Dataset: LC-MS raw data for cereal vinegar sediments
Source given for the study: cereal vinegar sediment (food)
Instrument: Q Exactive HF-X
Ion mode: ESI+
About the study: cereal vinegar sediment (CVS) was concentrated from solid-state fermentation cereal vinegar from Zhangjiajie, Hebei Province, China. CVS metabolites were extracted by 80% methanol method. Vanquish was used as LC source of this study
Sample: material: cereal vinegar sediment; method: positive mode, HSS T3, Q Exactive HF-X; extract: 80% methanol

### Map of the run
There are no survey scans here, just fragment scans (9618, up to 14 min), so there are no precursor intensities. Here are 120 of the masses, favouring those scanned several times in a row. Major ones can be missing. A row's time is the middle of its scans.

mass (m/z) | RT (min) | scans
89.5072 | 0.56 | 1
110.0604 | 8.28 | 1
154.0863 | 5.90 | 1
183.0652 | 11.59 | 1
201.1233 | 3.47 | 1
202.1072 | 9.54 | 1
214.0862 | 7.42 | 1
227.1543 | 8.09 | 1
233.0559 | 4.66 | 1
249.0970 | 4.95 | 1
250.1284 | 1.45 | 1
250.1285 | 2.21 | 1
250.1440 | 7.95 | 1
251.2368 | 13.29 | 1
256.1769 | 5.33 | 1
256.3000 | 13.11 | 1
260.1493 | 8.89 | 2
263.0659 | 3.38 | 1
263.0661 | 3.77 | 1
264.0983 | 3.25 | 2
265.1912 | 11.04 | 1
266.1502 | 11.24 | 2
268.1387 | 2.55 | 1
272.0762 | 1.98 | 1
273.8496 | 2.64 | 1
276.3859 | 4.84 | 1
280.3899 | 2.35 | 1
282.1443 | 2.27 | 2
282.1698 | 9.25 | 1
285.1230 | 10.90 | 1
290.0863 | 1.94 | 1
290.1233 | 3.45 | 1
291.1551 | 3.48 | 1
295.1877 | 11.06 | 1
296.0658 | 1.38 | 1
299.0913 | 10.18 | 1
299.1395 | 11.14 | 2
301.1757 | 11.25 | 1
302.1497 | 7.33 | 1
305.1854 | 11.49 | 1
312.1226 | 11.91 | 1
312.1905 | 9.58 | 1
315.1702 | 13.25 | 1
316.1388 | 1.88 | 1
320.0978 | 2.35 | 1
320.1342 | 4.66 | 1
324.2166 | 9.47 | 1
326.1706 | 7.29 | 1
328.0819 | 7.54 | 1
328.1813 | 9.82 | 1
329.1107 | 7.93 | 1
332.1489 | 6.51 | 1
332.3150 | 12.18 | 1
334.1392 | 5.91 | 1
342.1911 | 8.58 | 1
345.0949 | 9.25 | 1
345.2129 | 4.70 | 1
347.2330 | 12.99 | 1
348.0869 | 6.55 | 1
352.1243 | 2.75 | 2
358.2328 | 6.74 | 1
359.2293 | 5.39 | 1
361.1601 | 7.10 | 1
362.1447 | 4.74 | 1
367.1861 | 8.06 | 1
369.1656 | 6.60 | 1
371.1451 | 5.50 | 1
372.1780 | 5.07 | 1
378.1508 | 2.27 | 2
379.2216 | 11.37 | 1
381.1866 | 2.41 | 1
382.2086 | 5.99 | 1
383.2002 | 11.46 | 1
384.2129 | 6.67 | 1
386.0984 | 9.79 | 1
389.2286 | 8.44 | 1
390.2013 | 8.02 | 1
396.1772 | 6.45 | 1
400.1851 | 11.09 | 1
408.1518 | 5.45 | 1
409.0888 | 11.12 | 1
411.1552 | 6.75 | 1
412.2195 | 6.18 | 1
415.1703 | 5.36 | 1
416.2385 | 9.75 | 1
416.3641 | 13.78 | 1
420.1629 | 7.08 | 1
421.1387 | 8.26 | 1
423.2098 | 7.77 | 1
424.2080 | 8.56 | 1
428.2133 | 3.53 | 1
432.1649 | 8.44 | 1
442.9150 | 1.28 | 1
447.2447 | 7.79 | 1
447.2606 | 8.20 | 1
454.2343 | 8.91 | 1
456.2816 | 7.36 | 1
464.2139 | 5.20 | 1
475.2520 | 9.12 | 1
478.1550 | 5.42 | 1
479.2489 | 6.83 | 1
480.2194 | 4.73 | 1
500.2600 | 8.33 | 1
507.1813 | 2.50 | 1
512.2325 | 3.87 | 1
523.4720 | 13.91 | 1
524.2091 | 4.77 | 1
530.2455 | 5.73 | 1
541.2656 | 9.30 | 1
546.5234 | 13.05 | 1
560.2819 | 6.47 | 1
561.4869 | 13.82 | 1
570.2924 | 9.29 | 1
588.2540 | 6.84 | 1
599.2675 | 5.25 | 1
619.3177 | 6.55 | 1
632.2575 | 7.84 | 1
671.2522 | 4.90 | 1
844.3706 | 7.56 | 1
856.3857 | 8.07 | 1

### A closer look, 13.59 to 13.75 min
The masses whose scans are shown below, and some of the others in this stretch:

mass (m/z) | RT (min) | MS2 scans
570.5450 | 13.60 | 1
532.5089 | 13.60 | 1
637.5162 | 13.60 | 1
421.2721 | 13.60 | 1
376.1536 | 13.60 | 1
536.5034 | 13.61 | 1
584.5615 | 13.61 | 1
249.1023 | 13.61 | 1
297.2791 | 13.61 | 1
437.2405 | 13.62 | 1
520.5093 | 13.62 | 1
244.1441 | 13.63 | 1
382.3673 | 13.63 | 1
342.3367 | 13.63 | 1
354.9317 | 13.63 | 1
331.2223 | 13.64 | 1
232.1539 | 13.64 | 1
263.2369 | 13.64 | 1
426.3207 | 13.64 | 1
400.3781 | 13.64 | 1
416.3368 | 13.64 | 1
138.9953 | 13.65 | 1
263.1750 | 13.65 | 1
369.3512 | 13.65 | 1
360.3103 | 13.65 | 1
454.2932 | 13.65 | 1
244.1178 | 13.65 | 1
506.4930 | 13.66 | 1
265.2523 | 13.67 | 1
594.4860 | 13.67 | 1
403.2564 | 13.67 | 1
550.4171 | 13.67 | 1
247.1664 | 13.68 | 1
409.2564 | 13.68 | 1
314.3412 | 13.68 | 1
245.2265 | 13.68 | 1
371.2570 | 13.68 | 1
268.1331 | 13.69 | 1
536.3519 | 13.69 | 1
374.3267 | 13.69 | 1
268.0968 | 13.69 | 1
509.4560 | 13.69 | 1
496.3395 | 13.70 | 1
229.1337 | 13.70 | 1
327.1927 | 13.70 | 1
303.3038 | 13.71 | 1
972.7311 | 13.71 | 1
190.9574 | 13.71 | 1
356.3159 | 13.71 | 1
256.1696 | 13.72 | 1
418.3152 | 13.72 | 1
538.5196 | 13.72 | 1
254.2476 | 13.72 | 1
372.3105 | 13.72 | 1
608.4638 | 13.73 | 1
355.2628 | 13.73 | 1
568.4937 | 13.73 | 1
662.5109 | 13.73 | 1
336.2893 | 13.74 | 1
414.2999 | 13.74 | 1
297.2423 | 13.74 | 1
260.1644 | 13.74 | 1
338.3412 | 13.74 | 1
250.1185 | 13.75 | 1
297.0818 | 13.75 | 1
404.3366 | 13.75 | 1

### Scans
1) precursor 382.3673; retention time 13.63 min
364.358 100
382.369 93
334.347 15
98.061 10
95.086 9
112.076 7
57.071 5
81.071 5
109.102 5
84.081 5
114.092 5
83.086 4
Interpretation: Ion formula C24H48NO2+; adduct and structure open.
Annotated peaks:
  382.369 C24H48NO2+ (precursor)
  364.358 C24H46NO+
  334.347 C23H44N+
  114.092 C6H12NO+
  112.076 C6H10NO+
  109.102 C8H13+
  98.061 C5H8NO+
  95.086 C7H11+
  84.081 C5H10N+
  83.086 C6H11+
  81.071 C6H9+
  57.071 C4H9+

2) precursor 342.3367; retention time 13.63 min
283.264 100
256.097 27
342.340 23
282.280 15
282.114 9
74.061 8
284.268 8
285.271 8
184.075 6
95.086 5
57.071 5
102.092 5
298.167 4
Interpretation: Tentative composition C21H44NO2+.
Structure candidates, most likely first:
  hexadecanoylcholine, CCCCCCCCCCCCCCCC(=O)OCC[N+](C)(C)C as [M]+, p=29%
  CCCCCCCCCCCCCCCC(=O)OCCNC(C)C as [M+H]+ (in silico), p=3%
  not listed, p=68%
Annotated peaks:
  342.340 C21H44NO2+ (precursor)
  283.264 C18H35O2+
  282.280 C18H36NO+
  102.092 C5H12NO+
  95.086 C7H11+
  74.061 C3H8NO+
  57.071 C4H9+

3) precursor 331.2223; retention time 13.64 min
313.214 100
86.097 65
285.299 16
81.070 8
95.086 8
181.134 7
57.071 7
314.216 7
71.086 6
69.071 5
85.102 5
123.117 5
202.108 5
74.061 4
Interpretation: Tentative composition C16H31N2O5+. This spectrum alone may not be enough to confirm it.
Structure candidates for C16H30N2O5 [M+H]+, most likely first:
  CCCCCCCCCC(O)CC(=O)NCC(=O)NCC(=O)O (in silico), p=11%
  not listed, p=89%
Annotated peaks:
  313.214 C16H29N2O4+
  202.108 C9H16NO4+
  181.134 C10H17N2O+
  123.117 C9H15+
  95.086 C7H11+
  86.097 C5H12N+
  85.102 C6H13+
  81.070 C6H9+
  74.061 C3H8NO+
  71.086 C5H11+
  69.071 C5H9+
  57.071 C4H9+

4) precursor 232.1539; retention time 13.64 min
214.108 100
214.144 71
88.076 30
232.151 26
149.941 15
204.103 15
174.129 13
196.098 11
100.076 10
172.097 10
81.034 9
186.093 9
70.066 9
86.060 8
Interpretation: Tentative composition C11H22NO4+.

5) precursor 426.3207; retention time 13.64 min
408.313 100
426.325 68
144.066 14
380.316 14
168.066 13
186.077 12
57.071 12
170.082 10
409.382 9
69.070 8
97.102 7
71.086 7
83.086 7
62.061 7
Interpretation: Ion formula C24H44NO5+; adduct and structure open.
Annotated peaks:
  426.325 C24H44NO5+ (precursor)
  408.313 C24H42NO4+
  186.077 C8H12NO4+
  170.082 C8H12NO3+
  168.066 C8H10NO3+
  144.066 C6H10NO3+
  97.102 C7H13+
  83.086 C6H11+
  71.086 C5H11+
  69.070 C5H9+
  62.061 C2H8NO+
  57.071 C4H9+

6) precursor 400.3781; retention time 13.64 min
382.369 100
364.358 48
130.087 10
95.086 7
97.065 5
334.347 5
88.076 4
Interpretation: Ion C24H50NO3+, likely [M+H]+ of C24H49NO3; structure open.
Annotated peaks:
  382.369 C24H48NO2+
  364.358 C24H46NO+
  130.087 C6H12NO2+
  97.065 C6H9O+
  95.086 C7H11+
  88.076 C4H10NO+

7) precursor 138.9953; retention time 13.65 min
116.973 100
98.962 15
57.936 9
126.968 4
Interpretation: Reads as inorganic or metal-containing ion.

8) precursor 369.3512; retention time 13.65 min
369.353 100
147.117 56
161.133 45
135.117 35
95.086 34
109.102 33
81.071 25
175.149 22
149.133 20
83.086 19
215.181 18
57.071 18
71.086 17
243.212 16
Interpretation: Ion formula C27H45+; adduct and structure open. Likely class: Steroids and steroid derivatives.
Annotated peaks:
  369.353 C27H45+ (precursor)
  243.212 C18H27+
  215.181 C16H23+
  175.149 C13H19+
  161.133 C12H17+
  149.133 C11H17+
  147.117 C11H15+
  135.117 C10H15+
  109.102 C8H13+
  95.086 C7H11+
  83.086 C6H11+
  81.071 C6H9+
  71.086 C5H11+
  57.071 C4H9+

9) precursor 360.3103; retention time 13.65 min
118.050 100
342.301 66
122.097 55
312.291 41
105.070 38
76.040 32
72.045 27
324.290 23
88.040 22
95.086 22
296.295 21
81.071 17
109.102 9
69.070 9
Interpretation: Ion C20H42NO4+, likely [M+H]+ of C20H41NO4; structure open. Likely class: Carboxylic acids and derivatives.
Structure candidates for C20H41NO4 [M+H]+, most likely first:
  CCCCCCCCCCCCCCCC(O)C(CO)NCC(=O)O (in silico), p=17%
  not listed, p=83%
Annotated peaks:
  342.301 C20H40NO3+
  324.290 C20H38NO2+
  312.291 C19H38NO2+
  122.097 C8H12N+
  118.050 C4H8NO3+
  109.102 C8H13+
  105.070 C8H9+
  95.086 C7H11+
  88.040 C3H6NO2+
  81.071 C6H9+
  76.040 C2H6NO2+
  72.045 C3H6NO+
  69.070 C5H9+

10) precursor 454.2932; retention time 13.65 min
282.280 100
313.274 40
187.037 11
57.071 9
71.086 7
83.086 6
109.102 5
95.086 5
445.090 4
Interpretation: LPE 16:0, C21H44NO7P, [M+H]+; lysophosphatidylethanolamine by its class-specific fragments. The spectrum gives chain length, not branching or attachment site.
Annotated peaks:
  313.274 C19H37O3+
  282.280 C18H36NO+
  187.037 C4H12O6P+
  109.102 C8H13+
  95.086 C7H11+
  83.086 C6H11+
  71.086 C5H11+
  57.071 C4H9+

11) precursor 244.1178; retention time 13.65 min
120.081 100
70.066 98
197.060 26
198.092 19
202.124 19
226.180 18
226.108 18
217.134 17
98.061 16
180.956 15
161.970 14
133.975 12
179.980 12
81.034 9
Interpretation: Tentative composition C11H18NO5+. This spectrum alone may not be enough to confirm it.
Annotated peaks:
  226.108 C11H16NO4+
  81.034 C5H5O+

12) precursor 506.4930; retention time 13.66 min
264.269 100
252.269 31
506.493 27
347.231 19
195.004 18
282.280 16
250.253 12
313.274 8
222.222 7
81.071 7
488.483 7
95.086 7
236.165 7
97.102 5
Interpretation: Fragments are those of a ceramide. Mass fits Cer 18:1;O2/15:0, C33H65NO3, as [M+H-H2O]+.
Annotated peaks:
  506.493 C33H64NO2+ (precursor)
  488.483 C33H62NO+
  282.280 C18H36NO+
  264.269 C18H34N+
  252.269 C17H34N+
  250.253 C17H32N+
  222.222 C15H28N+
  97.102 C7H13+
  95.086 C7H11+
  81.071 C6H9+

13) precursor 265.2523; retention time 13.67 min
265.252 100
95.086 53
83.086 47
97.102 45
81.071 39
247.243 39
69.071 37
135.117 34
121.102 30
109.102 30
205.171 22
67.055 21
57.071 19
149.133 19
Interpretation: [M+H-H2O]+ of FA 18:1, C18H34O2; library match, given at the level the spectrum supports. (fatty acid).
Annotated peaks:
  265.252 C18H33O+ (precursor)
  247.243 C18H31+
  149.133 C11H17+
  135.117 C10H15+
  121.102 C9H13+
  109.102 C8H13+
  97.102 C7H13+
  95.086 C7H11+
  83.086 C6H11+
  81.071 C6H9+
  69.071 C5H9+
  67.055 C5H7+
  57.071 C4H9+

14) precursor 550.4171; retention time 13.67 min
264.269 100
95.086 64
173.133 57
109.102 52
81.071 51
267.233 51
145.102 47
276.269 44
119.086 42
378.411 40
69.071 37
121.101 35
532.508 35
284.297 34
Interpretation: By mass alone: 173.133 C13H17+, 145.102 C11H13+, 121.101 C9H13+, 119.086 C9H11+, 109.102 C8H13+, 95.086 C7H11+, 81.071 C6H9+, 69.071 C5H9+.

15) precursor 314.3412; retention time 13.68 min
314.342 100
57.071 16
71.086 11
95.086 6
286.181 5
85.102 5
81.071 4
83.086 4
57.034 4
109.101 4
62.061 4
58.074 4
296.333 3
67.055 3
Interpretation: Tentative composition C20H44NO+.
Annotated peaks:
  314.342 C20H44NO+ (precursor)
  296.333 C20H42N+
  109.101 C8H13+
  95.086 C7H11+
  85.102 C6H13+
  83.086 C6H11+
  81.071 C6H9+
  71.086 C5H11+
  67.055 C5H7+
  62.061 C2H8NO+
  57.071 C4H9+
  57.034 C3H5O+

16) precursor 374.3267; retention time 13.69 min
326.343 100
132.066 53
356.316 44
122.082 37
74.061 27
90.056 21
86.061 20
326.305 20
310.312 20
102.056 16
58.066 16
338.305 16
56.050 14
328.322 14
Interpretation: Ion C21H44NO4+, likely [M+H]+ of C21H43NO4; structure open.
Annotated peaks:
  356.316 C21H42NO3+
  328.322 C20H42NO2+
  310.312 C20H40NO+
  132.066 C5H10NO3+
  122.082 C4H12NO3+
  102.056 C4H8NO2+
  90.056 C3H8NO2+
  86.061 C4H8NO+
  74.061 C3H8NO+
  58.066 C3H8N+
  56.050 C3H6N+

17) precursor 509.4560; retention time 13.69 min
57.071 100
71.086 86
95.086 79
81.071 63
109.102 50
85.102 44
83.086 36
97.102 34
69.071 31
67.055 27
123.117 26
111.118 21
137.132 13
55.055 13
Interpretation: Tentative composition C32H61O4+.
Annotated peaks:
  137.132 C10H17+
  123.117 C9H15+
  111.118 C8H15+
  109.102 C8H13+
  97.102 C7H13+
  95.086 C7H11+
  85.102 C6H13+
  83.086 C6H11+
  81.071 C6H9+
  71.086 C5H11+
  69.071 C5H9+
  67.055 C5H7+
  57.071 C4H9+
  55.055 C4H7+

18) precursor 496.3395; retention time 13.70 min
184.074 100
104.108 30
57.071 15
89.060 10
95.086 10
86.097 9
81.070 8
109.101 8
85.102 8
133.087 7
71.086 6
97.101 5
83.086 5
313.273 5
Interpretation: lysophosphatidylcholine; LPC 16:0; C24H50NO7P; [M+H]+. The spectrum gives chain length, not branching or attachment site.
Annotated peaks:
  184.074 C5H15NO4P+
  109.101 C8H13+
  104.108 C5H14NO+
  97.101 C7H13+
  95.086 C7H11+
  86.097 C5H12N+
  85.102 C6H13+
  83.086 C6H11+
  81.070 C6H9+
  71.086 C5H11+
  57.071 C4H9+

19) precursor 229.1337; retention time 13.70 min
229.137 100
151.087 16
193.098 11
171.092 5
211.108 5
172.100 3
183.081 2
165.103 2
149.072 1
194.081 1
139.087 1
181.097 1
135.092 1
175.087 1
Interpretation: Losses from the precursor: C6H6 to 151.087. By mass alone: 171.092 C11H11N2+, 165.103 C9H13N2O+, 151.087 C8H11N2O+, 139.087 C7H11N2O+, 135.092 C8H11N2+.

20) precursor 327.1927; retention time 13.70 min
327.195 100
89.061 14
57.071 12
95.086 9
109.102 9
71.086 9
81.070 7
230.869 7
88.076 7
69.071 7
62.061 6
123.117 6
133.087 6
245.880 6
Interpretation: Ion formula C19H28NaO3+; adduct and structure open. This ion alone may not settle the call.
Annotated peaks:
  327.195 C19H28NaO3+ (precursor)
  123.117 C9H15+
  109.102 C8H13+
  95.086 C7H11+
  81.070 C6H9+
  71.086 C5H11+
  69.071 C5H9+
  57.071 C4H9+

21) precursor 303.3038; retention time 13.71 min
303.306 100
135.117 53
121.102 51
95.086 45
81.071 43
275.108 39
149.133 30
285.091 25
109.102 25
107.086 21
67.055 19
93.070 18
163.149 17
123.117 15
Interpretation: Ion formula C22H39+; adduct and structure open. Possibly formed in the source.
Annotated peaks:
  303.306 C22H39+ (precursor)
  163.149 C12H19+
  149.133 C11H17+
  135.117 C10H15+
  123.117 C9H15+
  121.102 C9H13+
  109.102 C8H13+
  107.086 C8H11+
  95.086 C7H11+
  93.070 C7H9+
  81.071 C6H9+
  67.055 C5H7+

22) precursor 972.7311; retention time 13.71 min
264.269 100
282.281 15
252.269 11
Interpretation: Ion C54H102NO13+, likely [M+H]+ of C54H101NO13; structure open. Likely class: Sphingolipids.
Annotated peaks:
  282.281 C18H36NO+
  264.269 C18H34N+
  252.269 C17H34N+

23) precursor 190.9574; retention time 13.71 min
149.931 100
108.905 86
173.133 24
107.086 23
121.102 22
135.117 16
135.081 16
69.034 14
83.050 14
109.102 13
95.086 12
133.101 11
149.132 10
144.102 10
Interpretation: No annotation.

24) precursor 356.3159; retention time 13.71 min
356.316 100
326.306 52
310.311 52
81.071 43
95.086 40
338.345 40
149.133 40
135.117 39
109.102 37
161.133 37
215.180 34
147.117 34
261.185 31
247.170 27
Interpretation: Ion formula C21H42NO3+; adduct and structure open.
Annotated peaks:
  356.316 C21H42NO3+ (precursor)
  326.306 C20H40NO2+
  310.311 C20H40NO+
  161.133 C12H17+
  149.133 C11H17+
  147.117 C11H15+
  135.117 C10H15+
  109.102 C8H13+
  95.086 C7H11+
  81.071 C6H9+

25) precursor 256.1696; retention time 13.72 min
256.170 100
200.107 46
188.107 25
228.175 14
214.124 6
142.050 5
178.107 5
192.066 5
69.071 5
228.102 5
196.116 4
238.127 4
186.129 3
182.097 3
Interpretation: Ion formula C17H22NO+; adduct and structure open.
Annotated peaks:
  256.170 C17H22NO+ (precursor)
  228.175 C16H22N+
  214.124 C14H16NO+
  200.107 C13H14NO+
  188.107 C12H14NO+
  186.129 C13H16N+
  182.097 C13H12N+
  69.071 C5H9+

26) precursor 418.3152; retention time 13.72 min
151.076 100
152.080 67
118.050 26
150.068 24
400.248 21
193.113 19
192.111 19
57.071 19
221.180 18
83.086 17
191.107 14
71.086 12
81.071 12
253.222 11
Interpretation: By mass alone: 118.050 C4H8NO3+, 83.086 C6H11+, 81.071 C6H9+, 71.086 C5H11+.

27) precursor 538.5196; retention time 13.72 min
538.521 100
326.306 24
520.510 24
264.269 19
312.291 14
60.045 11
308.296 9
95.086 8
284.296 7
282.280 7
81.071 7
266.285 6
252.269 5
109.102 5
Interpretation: Cer 18:1;O2/16:0, C34H67NO3, [M+H]+; ceramide by its class-specific fragments. Double-bond positions are not determined.
Annotated peaks:
  538.521 C34H68NO3+ (precursor)
  520.510 C34H66NO2+
  326.306 C20H40NO2+
  312.291 C19H38NO2+
  308.296 C20H38NO+
  284.296 C18H38NO+
  282.280 C18H36NO+
  266.285 C18H36N+
  264.269 C18H34N+
  109.102 C8H13+
  95.086 C7H11+
  81.071 C6H9+
  60.045 C2H6NO+

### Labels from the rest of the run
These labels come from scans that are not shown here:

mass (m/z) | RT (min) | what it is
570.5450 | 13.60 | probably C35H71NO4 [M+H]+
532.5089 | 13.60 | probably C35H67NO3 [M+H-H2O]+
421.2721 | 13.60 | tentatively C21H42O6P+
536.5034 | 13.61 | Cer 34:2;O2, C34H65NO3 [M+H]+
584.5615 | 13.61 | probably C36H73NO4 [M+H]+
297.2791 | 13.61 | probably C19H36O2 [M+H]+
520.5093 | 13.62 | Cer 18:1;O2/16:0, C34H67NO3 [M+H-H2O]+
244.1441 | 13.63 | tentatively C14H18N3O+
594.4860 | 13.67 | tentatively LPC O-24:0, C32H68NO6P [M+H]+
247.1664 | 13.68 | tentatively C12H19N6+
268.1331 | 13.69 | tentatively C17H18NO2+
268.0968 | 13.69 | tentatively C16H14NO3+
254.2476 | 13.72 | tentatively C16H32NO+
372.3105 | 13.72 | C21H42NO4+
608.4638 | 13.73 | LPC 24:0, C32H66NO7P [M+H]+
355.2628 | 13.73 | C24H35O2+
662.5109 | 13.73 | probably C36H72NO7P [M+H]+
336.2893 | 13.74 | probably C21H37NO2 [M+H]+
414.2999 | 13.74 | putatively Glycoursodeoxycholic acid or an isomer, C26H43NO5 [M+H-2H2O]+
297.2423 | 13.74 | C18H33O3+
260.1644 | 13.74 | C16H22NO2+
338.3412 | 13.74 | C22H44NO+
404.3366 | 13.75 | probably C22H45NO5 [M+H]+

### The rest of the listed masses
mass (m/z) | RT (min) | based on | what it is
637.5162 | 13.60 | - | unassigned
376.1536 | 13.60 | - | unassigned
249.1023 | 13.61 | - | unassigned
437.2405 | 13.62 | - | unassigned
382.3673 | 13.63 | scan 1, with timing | probably [M+H-H2O]+ of the molecule that gives 400.3781 (C24H49NO3)
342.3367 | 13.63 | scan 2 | tentatively C21H44NO2+
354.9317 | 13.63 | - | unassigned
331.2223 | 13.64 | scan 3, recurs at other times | tentatively C16H31N2O5+ (perhaps background, or a peak's tail)
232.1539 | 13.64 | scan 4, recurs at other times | tentatively C11H22NO4+ (perhaps background, or a peak's tail)
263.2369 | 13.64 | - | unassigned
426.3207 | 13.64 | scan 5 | C24H44NO5+
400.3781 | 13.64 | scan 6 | probably C24H49NO3 [M+H]+
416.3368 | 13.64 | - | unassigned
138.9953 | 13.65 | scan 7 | probably an inorganic or metal-containing ion
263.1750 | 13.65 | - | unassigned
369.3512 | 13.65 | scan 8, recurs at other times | C27H45+ (perhaps background, or a peak's tail)
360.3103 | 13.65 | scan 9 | probably C20H41NO4 [M+H]+
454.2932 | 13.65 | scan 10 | LPE 16:0, C21H44NO7P [M+H]+
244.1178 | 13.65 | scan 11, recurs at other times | tentatively C11H18NO5+ (perhaps background, or a peak's tail)
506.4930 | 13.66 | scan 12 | Cer 18:1;O2/15:0, C33H65NO3 [M+H-H2O]+
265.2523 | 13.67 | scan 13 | putatively FA 18:1, C18H34O2 [M+H-H2O]+
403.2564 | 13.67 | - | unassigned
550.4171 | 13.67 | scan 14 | unassigned
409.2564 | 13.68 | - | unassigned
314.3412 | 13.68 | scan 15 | tentatively C20H44NO+
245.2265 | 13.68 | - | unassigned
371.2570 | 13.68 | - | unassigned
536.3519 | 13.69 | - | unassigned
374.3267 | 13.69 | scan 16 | probably C21H43NO4 [M+H]+
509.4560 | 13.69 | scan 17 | tentatively C32H61O4+
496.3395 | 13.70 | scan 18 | LPC 16:0, C24H50NO7P [M+H]+
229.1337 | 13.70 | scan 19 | unassigned
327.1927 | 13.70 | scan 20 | probably C19H28NaO3+
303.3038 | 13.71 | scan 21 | C22H39+
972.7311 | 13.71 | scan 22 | probably C54H101NO13 [M+H]+
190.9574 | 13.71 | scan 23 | unassigned
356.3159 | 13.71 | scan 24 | C21H42NO3+
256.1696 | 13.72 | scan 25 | C17H22NO+
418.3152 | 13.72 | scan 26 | unassigned
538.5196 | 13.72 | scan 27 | Cer 18:1;O2/16:0, C34H67NO3 [M+H]+
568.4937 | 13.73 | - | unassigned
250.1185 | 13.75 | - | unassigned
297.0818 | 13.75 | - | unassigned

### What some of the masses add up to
- At 13.64 min, 2 masses probably come from one molecule, C24H49NO3: 400.3781 [M+H]+ and 382.3673 [M+H-H2O]+.